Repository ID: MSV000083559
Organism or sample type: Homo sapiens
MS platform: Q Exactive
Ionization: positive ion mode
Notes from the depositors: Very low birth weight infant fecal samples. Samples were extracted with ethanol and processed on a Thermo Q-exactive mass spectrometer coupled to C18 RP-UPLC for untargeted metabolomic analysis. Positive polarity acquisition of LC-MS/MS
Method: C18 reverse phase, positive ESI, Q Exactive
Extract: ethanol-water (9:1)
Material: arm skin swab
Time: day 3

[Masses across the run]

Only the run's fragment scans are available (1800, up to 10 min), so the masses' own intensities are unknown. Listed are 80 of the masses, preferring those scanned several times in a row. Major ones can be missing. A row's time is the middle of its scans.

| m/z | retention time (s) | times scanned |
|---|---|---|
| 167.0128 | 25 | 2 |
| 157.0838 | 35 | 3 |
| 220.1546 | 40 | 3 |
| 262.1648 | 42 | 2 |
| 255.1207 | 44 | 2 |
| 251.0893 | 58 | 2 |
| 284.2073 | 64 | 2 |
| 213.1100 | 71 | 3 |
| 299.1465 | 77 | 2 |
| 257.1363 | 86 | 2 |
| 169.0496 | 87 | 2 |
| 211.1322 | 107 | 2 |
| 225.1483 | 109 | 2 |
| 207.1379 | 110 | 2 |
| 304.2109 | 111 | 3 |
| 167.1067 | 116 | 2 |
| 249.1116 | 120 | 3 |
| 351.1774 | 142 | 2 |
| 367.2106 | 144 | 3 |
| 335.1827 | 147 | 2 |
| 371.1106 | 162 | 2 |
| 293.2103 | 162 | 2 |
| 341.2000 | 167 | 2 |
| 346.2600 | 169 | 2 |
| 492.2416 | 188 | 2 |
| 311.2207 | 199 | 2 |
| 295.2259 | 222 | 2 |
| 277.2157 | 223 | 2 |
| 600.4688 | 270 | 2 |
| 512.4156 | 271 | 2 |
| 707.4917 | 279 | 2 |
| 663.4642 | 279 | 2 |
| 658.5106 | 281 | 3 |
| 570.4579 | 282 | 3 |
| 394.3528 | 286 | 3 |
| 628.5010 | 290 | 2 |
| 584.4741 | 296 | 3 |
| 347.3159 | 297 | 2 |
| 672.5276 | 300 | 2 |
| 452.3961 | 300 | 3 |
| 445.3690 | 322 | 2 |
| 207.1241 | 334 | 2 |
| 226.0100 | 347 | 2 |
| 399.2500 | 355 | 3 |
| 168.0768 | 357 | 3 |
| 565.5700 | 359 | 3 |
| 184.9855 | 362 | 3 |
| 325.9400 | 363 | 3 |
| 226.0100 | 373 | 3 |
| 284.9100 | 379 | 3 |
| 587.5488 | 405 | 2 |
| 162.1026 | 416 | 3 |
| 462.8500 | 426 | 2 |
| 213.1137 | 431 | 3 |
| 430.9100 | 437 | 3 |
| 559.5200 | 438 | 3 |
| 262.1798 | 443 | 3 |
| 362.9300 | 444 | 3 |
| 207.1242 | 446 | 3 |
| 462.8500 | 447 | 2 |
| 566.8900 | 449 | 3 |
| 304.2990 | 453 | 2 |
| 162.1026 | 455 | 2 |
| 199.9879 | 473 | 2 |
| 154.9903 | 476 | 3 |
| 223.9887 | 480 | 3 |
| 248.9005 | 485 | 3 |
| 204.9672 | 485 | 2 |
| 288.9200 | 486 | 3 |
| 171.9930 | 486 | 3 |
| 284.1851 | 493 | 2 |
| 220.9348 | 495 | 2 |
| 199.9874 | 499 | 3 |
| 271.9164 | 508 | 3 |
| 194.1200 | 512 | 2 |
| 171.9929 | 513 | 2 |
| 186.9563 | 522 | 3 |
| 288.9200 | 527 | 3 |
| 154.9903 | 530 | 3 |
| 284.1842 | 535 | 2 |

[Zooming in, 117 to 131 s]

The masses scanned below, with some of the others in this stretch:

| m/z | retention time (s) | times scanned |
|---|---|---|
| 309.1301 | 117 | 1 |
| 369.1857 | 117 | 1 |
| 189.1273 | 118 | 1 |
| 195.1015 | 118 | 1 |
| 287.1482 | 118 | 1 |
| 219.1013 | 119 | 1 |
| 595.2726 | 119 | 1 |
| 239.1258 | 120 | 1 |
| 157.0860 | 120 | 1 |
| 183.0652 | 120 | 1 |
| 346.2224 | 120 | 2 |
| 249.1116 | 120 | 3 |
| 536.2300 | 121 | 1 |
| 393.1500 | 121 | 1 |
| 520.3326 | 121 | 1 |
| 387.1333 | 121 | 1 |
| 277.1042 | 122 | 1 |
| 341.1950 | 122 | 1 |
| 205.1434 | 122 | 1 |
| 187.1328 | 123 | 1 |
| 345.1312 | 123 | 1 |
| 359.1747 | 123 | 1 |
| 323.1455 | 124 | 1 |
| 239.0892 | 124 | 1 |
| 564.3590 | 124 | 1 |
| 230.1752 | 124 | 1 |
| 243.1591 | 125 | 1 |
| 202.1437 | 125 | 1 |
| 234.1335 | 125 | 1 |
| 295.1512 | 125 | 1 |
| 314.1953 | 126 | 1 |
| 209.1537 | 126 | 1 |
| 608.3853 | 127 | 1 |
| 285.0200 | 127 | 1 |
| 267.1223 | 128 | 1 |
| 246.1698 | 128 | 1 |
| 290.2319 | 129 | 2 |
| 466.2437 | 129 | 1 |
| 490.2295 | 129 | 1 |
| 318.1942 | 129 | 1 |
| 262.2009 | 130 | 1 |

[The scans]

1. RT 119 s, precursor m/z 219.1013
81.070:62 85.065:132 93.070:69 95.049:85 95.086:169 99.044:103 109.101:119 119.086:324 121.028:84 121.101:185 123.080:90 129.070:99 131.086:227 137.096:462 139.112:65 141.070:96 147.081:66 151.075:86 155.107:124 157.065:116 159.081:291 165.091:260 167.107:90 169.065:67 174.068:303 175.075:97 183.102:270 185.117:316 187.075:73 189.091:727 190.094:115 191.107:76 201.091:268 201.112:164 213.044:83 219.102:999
Fragments: 201.091 C13H13O2+, 189.091 C12H13O2+, 165.091 C10H13O2+, 159.081 C11H11O+, 137.096 C9H13O+, 119.086 C9H11+. Composition C13H15O3+; not identified further.

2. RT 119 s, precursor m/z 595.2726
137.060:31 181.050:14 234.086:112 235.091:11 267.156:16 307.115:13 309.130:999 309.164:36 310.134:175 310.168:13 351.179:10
Tentative composition C28H44NaO12+.

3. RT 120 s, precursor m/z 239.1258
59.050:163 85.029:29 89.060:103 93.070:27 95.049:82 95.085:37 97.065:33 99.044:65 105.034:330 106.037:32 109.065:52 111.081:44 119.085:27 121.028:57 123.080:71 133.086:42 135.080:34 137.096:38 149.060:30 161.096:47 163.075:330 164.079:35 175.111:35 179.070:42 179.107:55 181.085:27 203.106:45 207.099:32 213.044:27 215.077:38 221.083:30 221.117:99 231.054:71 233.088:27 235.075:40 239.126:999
Fragments with one fitting formula: 119.085 C9H11+, 95.085 C7H11+, 89.060 C4H9O2+, 85.029 C4H5O2+, 59.050 C3H7O+.

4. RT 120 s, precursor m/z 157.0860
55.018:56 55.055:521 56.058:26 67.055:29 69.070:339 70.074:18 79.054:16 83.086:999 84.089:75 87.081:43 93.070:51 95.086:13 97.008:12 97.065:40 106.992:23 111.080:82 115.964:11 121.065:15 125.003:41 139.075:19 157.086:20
Fragment formulas: 83.086 C6H11+, 55.055 C4H7+. Composition C8H13O3+; not identified further.

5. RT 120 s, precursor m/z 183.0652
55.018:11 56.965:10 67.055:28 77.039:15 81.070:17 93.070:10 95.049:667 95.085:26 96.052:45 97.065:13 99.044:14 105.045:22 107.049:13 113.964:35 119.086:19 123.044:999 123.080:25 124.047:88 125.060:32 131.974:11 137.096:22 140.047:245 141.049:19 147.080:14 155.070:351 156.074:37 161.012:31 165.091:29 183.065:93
Assigned ions: 155.070 C8H11O3+, 123.044 C7H7O2+, 95.049 C6H7O+. Likely formula C9H10O4 ([M+H]+, ion C9H11O4+).
Candidates for C9H10O4 [M+H]+, with the chance of each:
- Syringaldehyde, COc1cc(C=O)cc(OC)c1O 0.29
- 5-hydroxy-2,4-dimethoxybenzaldehyde, COc1cc(OC)c(C=O)cc1O 0.03
- 4-hydroxy-2,5-dimethoxybenzaldehyde, COc1cc(C=O)c(OC)cc1O 0.03
- not listed 0.65

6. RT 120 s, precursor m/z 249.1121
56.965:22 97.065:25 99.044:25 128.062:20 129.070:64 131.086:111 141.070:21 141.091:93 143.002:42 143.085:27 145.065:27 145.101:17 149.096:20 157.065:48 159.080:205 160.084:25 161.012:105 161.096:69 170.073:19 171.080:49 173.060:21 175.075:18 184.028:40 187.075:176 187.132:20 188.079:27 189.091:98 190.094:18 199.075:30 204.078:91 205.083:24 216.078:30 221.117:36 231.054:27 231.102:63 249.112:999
Fragment formulas: 187.075 C12H11O2+, 159.080 C11H11O+, 131.086 C10H11+. Composition C14H17O4+; not identified further.

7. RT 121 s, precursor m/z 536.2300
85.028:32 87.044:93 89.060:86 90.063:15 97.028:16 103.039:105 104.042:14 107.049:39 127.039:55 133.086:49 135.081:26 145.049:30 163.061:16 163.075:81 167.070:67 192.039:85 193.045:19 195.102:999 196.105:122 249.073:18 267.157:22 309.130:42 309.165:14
Assigned product ions: 195.102 C11H15O3+, 103.039 C4H7O3+, 87.044 C4H7O2+. Likely formula C23H34O13 ([M+NH4]+, ion C23H38NO13+).

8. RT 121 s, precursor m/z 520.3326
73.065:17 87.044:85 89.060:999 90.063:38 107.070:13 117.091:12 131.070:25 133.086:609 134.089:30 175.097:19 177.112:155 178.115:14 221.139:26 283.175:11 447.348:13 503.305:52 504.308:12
Peaks explained: 177.112 C8H17O4+, 133.086 C6H13O3+, 89.060 C4H9O2+, 87.044 C4H7O2+. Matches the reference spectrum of undecaethylene glycol. Formula C22H46O12, ion [M+NH4]+, structure OCCOCCOCCOCCOCCOCCOCCOCCOCCOCCOCCO. Compound class: Organic oxygen compounds / Organooxygen compounds.

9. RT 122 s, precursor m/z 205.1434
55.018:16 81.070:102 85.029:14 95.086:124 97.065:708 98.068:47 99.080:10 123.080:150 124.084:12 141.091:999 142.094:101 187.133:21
Assigned ions: 141.091 C8H13O2+, 123.080 C8H11O+, 97.065 C6H9O+, 95.086 C7H11+. Likely formula C10H20O4 ([M+H]+, ion C10H21O4+).

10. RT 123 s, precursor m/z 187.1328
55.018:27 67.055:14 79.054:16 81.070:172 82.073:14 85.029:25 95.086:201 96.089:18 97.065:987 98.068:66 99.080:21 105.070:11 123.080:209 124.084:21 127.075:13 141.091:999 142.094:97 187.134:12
Elutes with scan 9, and the two masses fit one molecule, C10H20O4, as [M+H]+ there and [M+H-H2O]+ here. So this ion is probably C10H19O3+.
Candidates for C10H18O3 [M+H]+, with the chance of each:
- ethyl 3-(oxan-3-yl)propanoate, CCOC(=O)CCC1CCCOC1 0.09
- ethyl 2-(2-methyloxan-4-yl)acetate, CCOC(=O)CC1CCOC(C)C1 0.04
- not listed 0.87

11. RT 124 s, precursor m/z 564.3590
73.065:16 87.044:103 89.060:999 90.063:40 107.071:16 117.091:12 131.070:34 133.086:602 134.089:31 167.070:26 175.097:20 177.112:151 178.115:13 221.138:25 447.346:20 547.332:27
Assigned ions: 177.112 C8H17O4+, 133.086 C6H13O3+, 89.060 C4H9O2+, 87.044 C4H7O2+. dodecaethylene glycol, C24H50O13, [M+NH4]+, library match (level 2). SMILES O(CCOCCO)CCOCCOCCOCCOCCOCCOCCOCCOCCOCCO

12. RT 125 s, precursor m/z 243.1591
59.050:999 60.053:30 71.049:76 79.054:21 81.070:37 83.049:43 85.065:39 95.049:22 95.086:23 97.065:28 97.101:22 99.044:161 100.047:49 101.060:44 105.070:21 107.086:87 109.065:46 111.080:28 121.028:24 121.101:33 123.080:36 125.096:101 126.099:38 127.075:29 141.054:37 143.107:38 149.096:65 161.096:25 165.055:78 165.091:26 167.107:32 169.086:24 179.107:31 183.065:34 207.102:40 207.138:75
Fragment formulas: 207.138 C13H19O2+, 125.096 C8H13O+, 107.086 C8H11+, 99.044 C5H7O2+, 71.049 C4H7O+, 59.050 C3H7O+. Composition C13H23O4+; not identified further.

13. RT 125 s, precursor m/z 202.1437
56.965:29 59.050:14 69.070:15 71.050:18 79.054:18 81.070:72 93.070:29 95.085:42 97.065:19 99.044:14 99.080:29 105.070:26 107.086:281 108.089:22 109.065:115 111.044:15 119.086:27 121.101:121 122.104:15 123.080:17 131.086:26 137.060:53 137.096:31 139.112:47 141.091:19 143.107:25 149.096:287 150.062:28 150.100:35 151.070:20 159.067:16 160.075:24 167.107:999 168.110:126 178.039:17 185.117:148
Peaks explained: 185.117 C10H17O3+, 167.107 C10H15O2+, 149.096 C10H13O+, 121.101 C9H13+, 109.065 C7H9O+, 107.086 C8H11+. Likely formula C10H16O3 ([M+NH4]+, ion C10H20NO3+). Class: Lactones.
Candidates for C10H16O3 [M+NH4]+, with the chance of each:
- CC(=O)CCCCC1CCC(=O)O1 (in silico) 0.17
- CC(=O)CCC1CC(=O)OC1(C)C 0.03
- 6,6-dimethyl-5-(2-oxopropyl)oxan-2-one, CC(=O)CC1CCC(=O)OC1(C)C 0.03
- not listed 0.77

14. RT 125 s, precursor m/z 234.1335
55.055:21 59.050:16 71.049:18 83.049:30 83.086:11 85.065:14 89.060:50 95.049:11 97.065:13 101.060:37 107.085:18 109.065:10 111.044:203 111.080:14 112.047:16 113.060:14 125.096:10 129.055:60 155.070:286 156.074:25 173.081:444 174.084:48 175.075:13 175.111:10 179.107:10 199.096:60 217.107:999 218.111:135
Fragments: 217.107 C10H17O5+, 173.081 C8H13O4+, 155.070 C8H11O3+. Composition C10H20NO5+; not identified further.

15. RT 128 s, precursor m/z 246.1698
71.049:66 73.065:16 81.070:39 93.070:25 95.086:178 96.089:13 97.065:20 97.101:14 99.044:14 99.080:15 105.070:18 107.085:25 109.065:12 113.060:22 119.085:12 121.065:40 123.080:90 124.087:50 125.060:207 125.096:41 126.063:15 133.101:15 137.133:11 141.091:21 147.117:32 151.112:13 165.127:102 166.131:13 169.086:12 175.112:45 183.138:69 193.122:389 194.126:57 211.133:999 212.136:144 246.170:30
Assigned ions: 211.133 C12H19O3+, 193.122 C12H17O2+, 125.060 C7H9O2+. Likely formula C12H20O4 ([M+NH4]+, ion C12H24NO4+).

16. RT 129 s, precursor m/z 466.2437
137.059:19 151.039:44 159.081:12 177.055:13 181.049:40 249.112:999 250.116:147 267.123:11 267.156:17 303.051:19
Fragments: 249.112 C14H17O4+, 151.039 C8H7O3+. Tentative composition C24H36NO8+.

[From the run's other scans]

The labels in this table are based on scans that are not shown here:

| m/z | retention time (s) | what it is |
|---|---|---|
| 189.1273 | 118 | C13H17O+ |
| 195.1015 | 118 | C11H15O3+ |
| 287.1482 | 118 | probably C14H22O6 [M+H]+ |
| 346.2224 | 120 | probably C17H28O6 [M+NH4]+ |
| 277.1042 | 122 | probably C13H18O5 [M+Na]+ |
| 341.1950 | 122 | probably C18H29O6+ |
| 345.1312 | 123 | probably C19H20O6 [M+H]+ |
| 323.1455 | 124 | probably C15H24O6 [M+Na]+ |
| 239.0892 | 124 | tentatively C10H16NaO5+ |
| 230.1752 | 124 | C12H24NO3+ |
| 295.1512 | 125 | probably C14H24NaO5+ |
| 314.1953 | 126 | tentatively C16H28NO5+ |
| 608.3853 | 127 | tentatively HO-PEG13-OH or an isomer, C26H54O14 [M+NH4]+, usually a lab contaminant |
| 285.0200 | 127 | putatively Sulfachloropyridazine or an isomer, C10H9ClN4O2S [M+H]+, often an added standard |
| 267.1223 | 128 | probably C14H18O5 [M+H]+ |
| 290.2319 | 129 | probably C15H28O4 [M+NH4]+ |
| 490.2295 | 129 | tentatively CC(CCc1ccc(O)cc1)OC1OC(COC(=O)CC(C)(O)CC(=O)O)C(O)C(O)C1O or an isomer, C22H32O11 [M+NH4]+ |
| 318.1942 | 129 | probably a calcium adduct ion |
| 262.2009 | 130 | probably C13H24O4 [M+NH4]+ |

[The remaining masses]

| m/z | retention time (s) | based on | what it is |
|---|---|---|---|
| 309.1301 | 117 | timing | probably [M+Na]+ of the molecule that gives 287.1482 (C14H22O6) |
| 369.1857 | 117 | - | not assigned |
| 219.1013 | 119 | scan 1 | C13H15O3+ |
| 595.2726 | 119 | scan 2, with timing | probably [2M+Na]+ of the molecule that gives 287.1482 (C14H22O6) |
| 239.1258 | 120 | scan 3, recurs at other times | not assigned (perhaps background, or a peak's tail) |
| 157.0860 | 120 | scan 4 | C8H13O3+ |
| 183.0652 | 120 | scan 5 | probably C9H10O4 [M+H]+ |
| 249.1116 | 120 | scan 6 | C14H17O4+ |
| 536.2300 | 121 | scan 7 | probably C23H34O13 [M+NH4]+ |
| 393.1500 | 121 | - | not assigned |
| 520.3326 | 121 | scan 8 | putatively undecaethylene glycol, C22H46O12 [M+NH4]+, usually a lab contaminant |
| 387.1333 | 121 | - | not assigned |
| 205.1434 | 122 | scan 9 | probably C10H20O4 [M+H]+ |
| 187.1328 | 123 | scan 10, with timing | probably [M+H-H2O]+ of the molecule that gives 205.1434 (C10H20O4) |
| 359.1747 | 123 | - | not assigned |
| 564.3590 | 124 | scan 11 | putatively dodecaethylene glycol, C24H50O13 [M+NH4]+, usually a lab contaminant |
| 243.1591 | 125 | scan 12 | C13H23O4+ |
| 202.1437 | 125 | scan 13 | probably C10H16O3 [M+NH4]+ |
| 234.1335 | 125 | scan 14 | C10H20NO5+ |
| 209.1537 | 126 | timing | probably [M+H-2H2O]+ of the molecule that gives 262.2009 (C13H24O4) |
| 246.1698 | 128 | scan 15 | probably C12H20O4 [M+NH4]+ |
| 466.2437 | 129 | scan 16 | tentatively C24H36NO8+ |

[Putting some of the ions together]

- At 118 s, 3 masses probably come from one molecule, C14H22O6: 287.1482 [M+H]+, 309.1301 [M+Na]+ and 595.2726 [2M+Na]+.
- At 122 s, 2 masses probably come from one molecule, C10H20O4: 205.1434 [M+H]+ and 187.1328 [M+H-H2O]+.
- At 130 s, 2 masses probably come from one molecule, C13H24O4: 262.2009 [M+NH4]+ and 209.1537 [M+H-2H2O]+.